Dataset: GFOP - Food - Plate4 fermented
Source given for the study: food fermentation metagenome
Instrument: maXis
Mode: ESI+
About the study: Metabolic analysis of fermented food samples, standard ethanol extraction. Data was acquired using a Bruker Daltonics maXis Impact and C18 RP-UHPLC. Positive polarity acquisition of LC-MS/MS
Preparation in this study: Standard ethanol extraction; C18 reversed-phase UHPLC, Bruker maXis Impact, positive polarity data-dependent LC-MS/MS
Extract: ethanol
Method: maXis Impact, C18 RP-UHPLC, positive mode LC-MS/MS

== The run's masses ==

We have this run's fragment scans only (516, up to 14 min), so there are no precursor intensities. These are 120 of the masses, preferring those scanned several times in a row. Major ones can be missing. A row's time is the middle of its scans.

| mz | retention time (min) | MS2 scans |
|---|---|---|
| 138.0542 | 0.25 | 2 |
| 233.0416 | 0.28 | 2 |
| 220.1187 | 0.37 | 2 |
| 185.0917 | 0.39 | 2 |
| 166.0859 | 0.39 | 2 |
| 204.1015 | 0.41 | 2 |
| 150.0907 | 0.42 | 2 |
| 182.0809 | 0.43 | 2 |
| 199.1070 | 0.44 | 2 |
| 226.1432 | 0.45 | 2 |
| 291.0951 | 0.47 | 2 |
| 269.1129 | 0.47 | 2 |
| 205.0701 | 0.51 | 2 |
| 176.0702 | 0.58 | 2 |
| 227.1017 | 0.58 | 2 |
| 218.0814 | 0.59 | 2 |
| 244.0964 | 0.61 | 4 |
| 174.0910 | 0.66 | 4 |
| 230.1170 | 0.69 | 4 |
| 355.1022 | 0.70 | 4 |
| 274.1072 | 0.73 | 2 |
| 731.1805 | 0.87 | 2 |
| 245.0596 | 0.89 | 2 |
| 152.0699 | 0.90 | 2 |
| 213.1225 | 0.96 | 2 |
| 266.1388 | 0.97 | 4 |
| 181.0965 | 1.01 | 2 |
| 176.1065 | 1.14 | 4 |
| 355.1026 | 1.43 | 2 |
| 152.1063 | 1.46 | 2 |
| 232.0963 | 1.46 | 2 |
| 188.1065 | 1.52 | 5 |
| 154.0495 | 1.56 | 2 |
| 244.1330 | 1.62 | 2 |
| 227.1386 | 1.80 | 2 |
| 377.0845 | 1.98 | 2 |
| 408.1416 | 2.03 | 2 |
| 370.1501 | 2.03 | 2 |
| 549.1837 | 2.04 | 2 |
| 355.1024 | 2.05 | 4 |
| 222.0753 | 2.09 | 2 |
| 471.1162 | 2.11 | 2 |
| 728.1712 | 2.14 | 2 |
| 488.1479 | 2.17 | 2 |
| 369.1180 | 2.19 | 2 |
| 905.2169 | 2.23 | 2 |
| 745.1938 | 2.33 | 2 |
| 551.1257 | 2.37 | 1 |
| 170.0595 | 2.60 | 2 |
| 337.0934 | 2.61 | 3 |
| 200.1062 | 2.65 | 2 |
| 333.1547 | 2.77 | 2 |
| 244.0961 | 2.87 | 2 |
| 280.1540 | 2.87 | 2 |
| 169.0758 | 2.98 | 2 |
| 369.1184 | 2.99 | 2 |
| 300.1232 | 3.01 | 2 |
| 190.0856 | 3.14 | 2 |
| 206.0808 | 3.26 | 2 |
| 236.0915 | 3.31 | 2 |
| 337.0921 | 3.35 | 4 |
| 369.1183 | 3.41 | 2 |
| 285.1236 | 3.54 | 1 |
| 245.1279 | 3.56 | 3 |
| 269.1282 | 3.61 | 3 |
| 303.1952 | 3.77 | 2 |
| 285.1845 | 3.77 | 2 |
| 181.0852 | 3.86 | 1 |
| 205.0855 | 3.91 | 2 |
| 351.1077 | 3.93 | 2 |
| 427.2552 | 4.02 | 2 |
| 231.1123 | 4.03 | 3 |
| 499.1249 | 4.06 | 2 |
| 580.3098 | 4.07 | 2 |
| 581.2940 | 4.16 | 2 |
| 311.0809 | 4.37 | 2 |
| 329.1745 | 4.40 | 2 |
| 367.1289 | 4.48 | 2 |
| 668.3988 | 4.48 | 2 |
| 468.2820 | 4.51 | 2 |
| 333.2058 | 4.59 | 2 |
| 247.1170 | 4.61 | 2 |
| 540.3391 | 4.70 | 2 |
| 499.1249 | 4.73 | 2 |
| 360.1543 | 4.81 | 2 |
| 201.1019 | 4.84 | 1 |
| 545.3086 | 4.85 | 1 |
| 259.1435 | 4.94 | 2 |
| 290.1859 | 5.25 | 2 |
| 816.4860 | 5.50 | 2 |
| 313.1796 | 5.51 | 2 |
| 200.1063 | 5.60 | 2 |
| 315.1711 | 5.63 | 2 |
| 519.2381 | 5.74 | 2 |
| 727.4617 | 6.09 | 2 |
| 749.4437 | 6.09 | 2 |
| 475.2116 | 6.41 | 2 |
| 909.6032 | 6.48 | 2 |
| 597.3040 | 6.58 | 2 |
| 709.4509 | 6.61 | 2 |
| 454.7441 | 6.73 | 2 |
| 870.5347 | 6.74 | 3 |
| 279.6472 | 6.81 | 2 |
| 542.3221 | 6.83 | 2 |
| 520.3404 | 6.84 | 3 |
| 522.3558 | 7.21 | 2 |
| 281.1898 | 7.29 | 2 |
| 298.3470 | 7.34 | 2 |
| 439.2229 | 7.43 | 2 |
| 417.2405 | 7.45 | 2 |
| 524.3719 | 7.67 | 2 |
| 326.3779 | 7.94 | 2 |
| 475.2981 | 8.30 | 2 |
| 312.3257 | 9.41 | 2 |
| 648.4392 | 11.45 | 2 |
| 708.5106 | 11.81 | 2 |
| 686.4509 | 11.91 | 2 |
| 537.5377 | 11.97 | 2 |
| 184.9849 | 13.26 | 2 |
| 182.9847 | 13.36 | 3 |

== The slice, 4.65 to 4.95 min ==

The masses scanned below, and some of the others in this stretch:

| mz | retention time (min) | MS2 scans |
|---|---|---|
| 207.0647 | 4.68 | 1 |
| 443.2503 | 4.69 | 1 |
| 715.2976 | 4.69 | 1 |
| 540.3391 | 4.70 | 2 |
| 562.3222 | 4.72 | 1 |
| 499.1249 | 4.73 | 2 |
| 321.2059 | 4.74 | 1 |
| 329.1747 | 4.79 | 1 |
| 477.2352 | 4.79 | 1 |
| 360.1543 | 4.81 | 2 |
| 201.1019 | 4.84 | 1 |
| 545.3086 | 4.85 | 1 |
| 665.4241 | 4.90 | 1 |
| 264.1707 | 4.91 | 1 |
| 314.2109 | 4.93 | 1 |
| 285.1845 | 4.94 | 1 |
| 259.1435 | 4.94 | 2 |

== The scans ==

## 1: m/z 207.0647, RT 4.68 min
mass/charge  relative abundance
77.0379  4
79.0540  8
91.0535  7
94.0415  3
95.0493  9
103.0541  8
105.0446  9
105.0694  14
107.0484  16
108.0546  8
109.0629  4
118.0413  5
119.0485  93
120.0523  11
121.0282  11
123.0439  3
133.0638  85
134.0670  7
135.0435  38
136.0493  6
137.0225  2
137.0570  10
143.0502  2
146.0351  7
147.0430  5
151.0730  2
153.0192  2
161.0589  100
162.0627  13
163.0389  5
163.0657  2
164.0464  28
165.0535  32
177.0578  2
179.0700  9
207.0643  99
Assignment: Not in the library, but it fragments like 2-(2-acetyl-3-hydroxy-5-methoxyphenyl)acetic acid (COc1cc(O)c(C(C)=O)c(CC(=O)O)c1) offset by -18.0106 = -H2O. That gives C11H11O4+. The scaffold is a hypothesis.
Peak assignments: 77.0379 C6H5+ | 79.0540 C6H7+ | 91.0535 C7H7+ | 95.0493 C6H7O+ | 103.0541 C8H7+ | 105.0694 C8H9+ | 107.0484 C7H7O+ | 119.0485 C8H7O+ loss of C3H4O3 | 121.0282 C7H5O2+ loss of C4H6O2 | 123.0439 C7H7O2+ loss of C4H4O2 | 133.0638 C9H9O+ loss of C2H2O3 | 135.0435 C8H7O2+ loss of C3H4O2 | 147.0430 C9H7O2+ loss of C2H4O2 | 161.0589 C10H9O2+ loss of CH2O2 | 163.0389 C9H7O3+ loss of C2H4O | 164.0464 C9H8O3+• | 165.0535 C9H9O3+ loss of C2H2O | 179.0700 C10H11O3+ loss of CO | 207.0643 C11H11O4+ (precursor)

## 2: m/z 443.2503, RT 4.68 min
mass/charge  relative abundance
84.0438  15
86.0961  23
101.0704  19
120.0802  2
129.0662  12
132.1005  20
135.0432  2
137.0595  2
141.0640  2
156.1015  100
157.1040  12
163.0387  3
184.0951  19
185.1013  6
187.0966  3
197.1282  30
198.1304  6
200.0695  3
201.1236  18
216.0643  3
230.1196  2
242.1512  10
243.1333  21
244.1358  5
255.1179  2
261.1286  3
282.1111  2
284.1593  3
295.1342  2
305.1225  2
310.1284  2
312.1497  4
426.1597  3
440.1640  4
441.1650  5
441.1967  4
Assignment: Best ion formula, uncertain: C20H35N4O7+. Estimated probability 0.59.
Peak assignments: 84.0438 C4H6NO+ | 86.0961 C5H12N+ | 101.0704 C4H9N2O+ | 129.0662 C5H9N2O2+ | 132.1005 C6H14NO2+ | 156.1015 C8H14NO2+ | 184.0951 C9H14NO3+ | 197.1282 C10H17N2O2+ | 201.1236 C9H17N2O3+ | 243.1333 C11H19N2O4+

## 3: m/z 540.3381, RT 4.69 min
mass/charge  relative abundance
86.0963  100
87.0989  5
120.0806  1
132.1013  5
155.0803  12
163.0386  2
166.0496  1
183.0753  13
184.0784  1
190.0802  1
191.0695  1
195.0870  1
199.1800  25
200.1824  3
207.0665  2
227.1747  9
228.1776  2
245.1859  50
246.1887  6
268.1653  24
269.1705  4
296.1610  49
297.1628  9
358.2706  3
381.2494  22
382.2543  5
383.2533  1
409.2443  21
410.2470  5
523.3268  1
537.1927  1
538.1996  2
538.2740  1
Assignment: Ion C26H46N5O7+, likely [M+H]+ of C26H45N5O7; structure open. Estimated probability 0.90. Class: Polypeptides.
Peak assignments: 86.0963 C5H12N+ | 132.1013 C6H14NO2+ | 155.0803 C7H11N2O2+ | 183.0753 C8H11N2O3+ | 199.1800 C11H23N2O+ | 227.1747 C12H23N2O2+ | 245.1859 C12H25N2O3+ | 268.1653 C13H22N3O3+

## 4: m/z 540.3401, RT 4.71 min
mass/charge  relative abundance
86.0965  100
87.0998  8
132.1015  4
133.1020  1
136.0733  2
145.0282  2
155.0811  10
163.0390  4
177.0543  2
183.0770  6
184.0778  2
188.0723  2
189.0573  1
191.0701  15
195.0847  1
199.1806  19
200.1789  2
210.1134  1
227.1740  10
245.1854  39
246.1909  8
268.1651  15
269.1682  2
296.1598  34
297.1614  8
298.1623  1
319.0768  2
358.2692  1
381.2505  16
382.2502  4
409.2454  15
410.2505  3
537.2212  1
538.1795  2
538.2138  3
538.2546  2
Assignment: Ion C26H46N5O7+, likely [M+H]+ of C26H45N5O7; structure open. Estimated probability 0.90. Class: Polypeptides.
Peak assignments: 86.0965 C5H12N+ | 132.1015 C6H14NO2+ | 155.0811 C7H11N2O2+ | 163.0390 C9H7O3+ | 183.0770 C8H11N2O3+ | 191.0701 C11H11O3+ | 199.1806 C11H23N2O+ | 227.1740 C12H23N2O2+ | 245.1854 C12H25N2O3+ | 268.1651 C13H22N3O3+ | 296.1598 C14H22N3O4+ | 382.2502 C23H32N3O2+

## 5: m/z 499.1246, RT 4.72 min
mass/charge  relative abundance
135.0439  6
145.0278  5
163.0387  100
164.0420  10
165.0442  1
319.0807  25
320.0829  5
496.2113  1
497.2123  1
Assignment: [M+H-H2O]+ of C25H24O12: Isochlorogenic acid A, O=C(C=Cc1ccc(O)c(O)c1)OC1CC(O)(C(=O)O)CC(OC(=O)C=Cc2ccc(O)c(O)c2)C1O, or an isomer much like it. Estimated probability 0.93. Class: Organooxygen compounds.
Peak assignments: 135.0439 C8H7O2+ | 145.0278 C9H5O2+ | 163.0387 C9H7O3+ | 319.0807 C16H15O7+
Chance of each structure: Isochlorogenic acid A, O=C(C=Cc1ccc(O)c(O)c1)OC1CC(O)(C(=O)O)CC(OC(=O)C=Cc2ccc(O)c(O)c2)C1O as [M+H-H2O]+ (0.32) | 3,4-di-O-caffeoylquinic acid, O=C(C=Cc1ccc(O)c(O)c1)OC1CC(O)(C(=O)O)CC(O)C1OC(=O)C=Cc1ccc(O)c(O)c1 as [M+H-H2O]+ (0.06) | Cynarin, O=C(C=Cc1ccc(O)c(O)c1)OC1CC(OC(=O)C=Cc2ccc(O)c(O)c2)(C(=O)O)CC(O)C1O as [M+H-H2O]+ (0.06) | 3,4-Dicaffeoyl-1,5-quinolactone, O=C(C=Cc1ccc(O)c(O)c1)OC1CC2(O)CC(OC2=O)C1OC(=O)C=Cc1ccc(O)c(O)c1 as [M+H]+ (0.05) | not listed (0.51)

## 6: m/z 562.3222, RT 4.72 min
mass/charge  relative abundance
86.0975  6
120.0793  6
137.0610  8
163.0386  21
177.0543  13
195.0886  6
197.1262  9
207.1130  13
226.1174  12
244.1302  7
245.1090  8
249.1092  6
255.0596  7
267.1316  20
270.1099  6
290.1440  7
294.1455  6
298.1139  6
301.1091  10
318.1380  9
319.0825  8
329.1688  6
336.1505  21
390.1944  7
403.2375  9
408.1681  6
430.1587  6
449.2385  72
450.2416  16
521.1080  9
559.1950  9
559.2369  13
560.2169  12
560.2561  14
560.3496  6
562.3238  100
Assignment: Elutes with scan 3, and the two masses fit one molecule, C26H45N5O7, as [M+H]+ there and [M+Na]+ here. So this ion is probably C26H45N5NaO7+.
Peak assignments: 120.0793 C8H10N+ | 163.0386 C9H7O3+ | 177.0543 C10H9O3+ | 195.0886 C11H12N2Na+ | 226.1174 C10H16N3O3+ | 244.1302 C13H19NNaO2+ | 403.2375 C17H36N2NaO7+ | 562.3238 C26H45N5NaO7+ (precursor)

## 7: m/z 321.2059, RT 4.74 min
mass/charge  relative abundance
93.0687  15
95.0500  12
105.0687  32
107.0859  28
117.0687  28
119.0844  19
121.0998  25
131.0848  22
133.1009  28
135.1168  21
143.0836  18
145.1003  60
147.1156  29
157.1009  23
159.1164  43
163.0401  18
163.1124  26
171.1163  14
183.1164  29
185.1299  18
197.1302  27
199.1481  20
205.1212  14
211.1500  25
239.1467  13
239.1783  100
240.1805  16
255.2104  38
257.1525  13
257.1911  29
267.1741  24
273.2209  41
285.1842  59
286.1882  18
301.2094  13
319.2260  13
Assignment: Ion C19H29O4+, likely [M+H]+ of C19H28O4; structure open. Estimated probability 0.93.
Peak assignments: 93.0687 C7H9+ | 95.0500 C6H7O+ | 105.0687 C8H9+ | 107.0859 C8H11+ | 117.0687 C9H9+ | 119.0844 C9H11+ | 121.0998 C9H13+ | 131.0848 C10H11+ | 133.1009 C10H13+ | 135.1168 C10H15+ | 145.1003 C11H13+ | 147.1156 C11H15+ | 157.1009 C12H13+ | 159.1164 C12H15+ | 171.1163 C13H15+ | 199.1481 C15H19+ | 205.1212 C13H17O2+ | 239.1783 C18H23+ | 257.1525 C17H21O2+ | 267.1741 C19H23O+ loss of 3 H2O | 285.1842 C19H25O2+ loss of 2 H2O

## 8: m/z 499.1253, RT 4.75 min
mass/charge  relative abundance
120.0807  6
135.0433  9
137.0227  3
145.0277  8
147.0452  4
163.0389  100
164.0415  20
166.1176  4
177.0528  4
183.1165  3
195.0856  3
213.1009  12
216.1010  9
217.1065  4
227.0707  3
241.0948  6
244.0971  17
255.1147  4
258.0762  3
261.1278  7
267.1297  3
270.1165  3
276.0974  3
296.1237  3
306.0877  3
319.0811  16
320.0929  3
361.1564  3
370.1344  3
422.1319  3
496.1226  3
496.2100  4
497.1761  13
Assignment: Best ion formula, uncertain: C25H23O11+. Estimated probability 0.80.
Peak assignments: 135.0433 C8H7O2+ | 145.0277 C9H5O2+ | 163.0389 C9H7O3+ | 177.0528 C10H9O3+ | 261.1278 C19H17O+ | 319.0811 C16H15O7+

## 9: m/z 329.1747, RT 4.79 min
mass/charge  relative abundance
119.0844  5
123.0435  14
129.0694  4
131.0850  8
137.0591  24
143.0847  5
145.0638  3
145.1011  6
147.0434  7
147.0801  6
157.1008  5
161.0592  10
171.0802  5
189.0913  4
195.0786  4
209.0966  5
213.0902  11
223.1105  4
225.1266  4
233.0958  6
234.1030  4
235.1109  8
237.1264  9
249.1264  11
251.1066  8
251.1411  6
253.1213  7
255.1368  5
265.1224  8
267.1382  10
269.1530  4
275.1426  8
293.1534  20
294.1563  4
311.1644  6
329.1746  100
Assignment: The ion is C20H25O4+. Estimated probability 0.99.
Peak assignments: 119.0844 C9H11+ | 123.0435 C7H7O2+ | 129.0694 C10H9+ | 131.0850 C10H11+ | 137.0591 C8H9O2+ | 143.0847 C11H11+ | 145.0638 C10H9O+ | 145.1011 C11H13+ | 147.0434 C9H7O2+ | 147.0801 C10H11O+ | 157.1008 C12H13+ | 161.0592 C10H9O2+ | 171.0802 C12H11O+ | 189.0913 C12H13O2+ | 195.0786 C14H11O+ | 209.0966 C15H13O+ | 213.0902 C14H13O2+ | 223.1105 C16H15O+ | 225.1266 C16H17O+ | 233.0958 C17H13O+ | 234.1030 C17H14O+• | 235.1109 C17H15O+ | 237.1264 C17H17O+ loss of C3H8O3 | 249.1264 C18H17O+ | 251.1066 C17H15O2+ | 251.1411 C18H19O+ loss of C2H6O3 | 253.1213 C17H17O2+ loss of C3H8O2 | 255.1368 C17H19O2+ loss of C3H6O2 | 265.1224 C18H17O2+ | 267.1382 C18H19O2+ loss of C2H6O2 | 269.1530 C18H21O2+ loss of C2H4O2 | 275.1426 C20H19O+ loss of 3 H2O | 293.1534 C20H21O2+ loss of 2 H2O | 311.1644 C20H23O3+ loss of H2O | 329.1746 C20H25O4+ (precursor)

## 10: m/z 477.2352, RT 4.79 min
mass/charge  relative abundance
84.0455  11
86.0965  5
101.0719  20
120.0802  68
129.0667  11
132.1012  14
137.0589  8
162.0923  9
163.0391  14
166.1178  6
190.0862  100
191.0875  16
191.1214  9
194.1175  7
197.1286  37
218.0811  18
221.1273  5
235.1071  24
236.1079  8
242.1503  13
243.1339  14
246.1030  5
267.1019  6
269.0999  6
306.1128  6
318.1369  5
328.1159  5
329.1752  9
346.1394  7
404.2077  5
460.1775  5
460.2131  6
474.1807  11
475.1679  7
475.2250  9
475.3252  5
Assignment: Low-mass fragments fit 120.0802 C8H10N+, 86.0965 C5H12N+. Possible markers: 120.0802 (phenylalanine immonium).

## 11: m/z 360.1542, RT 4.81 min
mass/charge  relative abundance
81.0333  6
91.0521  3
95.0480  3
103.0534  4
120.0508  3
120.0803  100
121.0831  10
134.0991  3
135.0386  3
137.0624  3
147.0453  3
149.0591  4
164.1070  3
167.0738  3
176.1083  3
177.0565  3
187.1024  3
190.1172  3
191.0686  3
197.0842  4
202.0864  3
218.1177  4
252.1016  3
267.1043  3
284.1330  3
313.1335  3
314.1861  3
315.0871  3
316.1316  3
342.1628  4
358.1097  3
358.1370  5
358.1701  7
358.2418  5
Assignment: Best ion formula, uncertain: C18H22N3O5+. Estimated probability 0.53.
Peak assignments: 81.0333 C5H5O+ | 103.0534 C8H7+ | 120.0803 C8H10N+ | 149.0591 C9H9O2+ | 218.1177 C13H16NO2+

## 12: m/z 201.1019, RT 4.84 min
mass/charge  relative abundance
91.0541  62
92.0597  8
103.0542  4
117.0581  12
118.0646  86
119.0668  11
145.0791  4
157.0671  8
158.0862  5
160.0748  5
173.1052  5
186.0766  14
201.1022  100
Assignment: Best ion formula, uncertain: C12H13N2O+. The call may need more than this one scan. Estimated probability 0.74.
Peak assignments: 91.0541 C7H7+ | 103.0542 C8H7+ loss of C4H6N2O | 118.0646 C8H8N+ loss of C4H5NO | 160.0748 C10H10NO+ loss of C2H3N | 201.1022 C12H13N2O+ (precursor)
Chance of each structure for C12H12N2O [M+H]+: 4-benzylidene-2-ethyl-1H-imidazol-5-one, CCC1=NC(=Cc2ccccc2)C(=O)N1 (0.21) | 2-benzylidene-5-methyliminopyrrolidin-3-one, CN=C1CC(=O)C(=Cc2ccccc2)N1 (0.08) | 5-benzylidene-2,3-dimethylimidazol-4-one, CC1=NC(=Cc2ccccc2)C(=O)N1C (0.03) | not listed (0.68)

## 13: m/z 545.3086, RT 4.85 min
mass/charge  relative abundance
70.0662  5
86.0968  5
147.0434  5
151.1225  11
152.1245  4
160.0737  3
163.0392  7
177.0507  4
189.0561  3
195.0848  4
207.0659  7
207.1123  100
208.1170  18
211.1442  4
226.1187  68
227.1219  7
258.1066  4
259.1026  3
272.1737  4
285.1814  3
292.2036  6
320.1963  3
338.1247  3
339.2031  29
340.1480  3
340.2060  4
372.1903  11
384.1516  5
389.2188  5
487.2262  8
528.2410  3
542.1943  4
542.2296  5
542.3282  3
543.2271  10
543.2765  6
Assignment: Low-mass fragments fit 151.1225 C9H15N2+, 86.0968 C5H12N+.

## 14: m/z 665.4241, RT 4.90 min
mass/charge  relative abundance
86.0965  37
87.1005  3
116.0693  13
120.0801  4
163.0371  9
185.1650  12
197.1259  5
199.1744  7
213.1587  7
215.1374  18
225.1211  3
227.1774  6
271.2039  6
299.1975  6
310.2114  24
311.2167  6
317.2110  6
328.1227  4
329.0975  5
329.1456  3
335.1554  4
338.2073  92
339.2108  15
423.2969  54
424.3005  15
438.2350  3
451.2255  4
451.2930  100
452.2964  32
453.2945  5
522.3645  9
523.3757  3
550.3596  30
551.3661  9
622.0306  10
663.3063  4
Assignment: Ion C33H57N6O8+, likely [M+H]+ of C33H56N6O8; structure open. Estimated probability 0.96.
Peak assignments: 86.0965 C5H12N+ | 116.0693 C5H10NO2+ | 120.0801 C8H10N+ | 185.1650 C10H21N2O+ | 213.1587 C11H21N2O2+ | 215.1374 C10H19N2O3+ | 227.1774 C17H23+ | 271.2039 C19H27O+ | 310.2114 C16H28N3O3+ | 317.2110 C20H29O3+ | 338.2073 C17H28N3O4+ | 451.2930 C23H39N4O5+ | 453.2945 C24H41N2O6+ | 550.3596 C28H48N5O6+

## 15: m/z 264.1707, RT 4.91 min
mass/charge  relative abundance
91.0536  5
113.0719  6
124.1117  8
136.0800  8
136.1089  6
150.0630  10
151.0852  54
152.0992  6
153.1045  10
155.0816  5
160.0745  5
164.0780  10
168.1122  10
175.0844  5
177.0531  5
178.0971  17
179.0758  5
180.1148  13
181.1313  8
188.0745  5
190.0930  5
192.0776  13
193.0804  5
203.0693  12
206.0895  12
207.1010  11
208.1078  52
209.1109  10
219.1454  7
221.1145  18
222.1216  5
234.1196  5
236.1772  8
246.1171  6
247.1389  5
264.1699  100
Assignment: Best ion formula, uncertain: C14H22N3O2+. Estimated probability 0.59.
Peak assignments: 91.0536 C7H7+ | 124.1117 C8H14N+ | 151.0852 C8H11N2O+ | 155.0816 C7H11N2O2+ | 160.0745 C10H10NO+ | 168.1122 C8H14N3O+ loss of C6H8O | 178.0971 C9H12N3O+ loss of C5H10O | 180.1148 C11H16O2+• | 208.1078 C10H14N3O2+ loss of C4H8 | 221.1145 C11H15N3O2+• | 222.1216 C11H16N3O2+ loss of C3H6 | 264.1699 C14H22N3O2+ (precursor)

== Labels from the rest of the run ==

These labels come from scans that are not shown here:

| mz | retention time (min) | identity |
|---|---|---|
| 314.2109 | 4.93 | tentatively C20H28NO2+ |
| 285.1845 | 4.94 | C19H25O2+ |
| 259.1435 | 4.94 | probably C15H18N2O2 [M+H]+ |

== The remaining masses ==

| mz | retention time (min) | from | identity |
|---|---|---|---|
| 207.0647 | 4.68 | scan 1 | C11H11O4+ |
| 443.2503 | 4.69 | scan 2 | tentatively C20H35N4O7+ |
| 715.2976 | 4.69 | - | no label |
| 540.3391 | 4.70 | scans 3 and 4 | probably C26H45N5O7 [M+H]+ |
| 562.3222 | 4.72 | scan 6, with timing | probably [M+Na]+ of the molecule that gives 540.3391 (C26H45N5O7) |
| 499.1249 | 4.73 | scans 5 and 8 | Isochlorogenic acid A or an isomer, C25H24O12 [M+H-H2O]+ |
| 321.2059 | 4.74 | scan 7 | probably C19H28O4 [M+H]+ |
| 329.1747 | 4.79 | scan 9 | C20H25O4+ |
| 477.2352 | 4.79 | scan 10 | no label |
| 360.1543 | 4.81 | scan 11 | tentatively C18H22N3O5+ |
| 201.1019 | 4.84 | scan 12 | tentatively C12H13N2O+ |
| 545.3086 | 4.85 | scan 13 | no label |
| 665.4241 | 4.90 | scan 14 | probably C33H56N6O8 [M+H]+ |
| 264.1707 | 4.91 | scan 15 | tentatively C14H22N3O2+ |

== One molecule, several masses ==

- At 4.70 min, 2 masses probably come from one molecule, C26H45N5O7: 540.3391 [M+H]+ and 562.3222 [M+Na]+.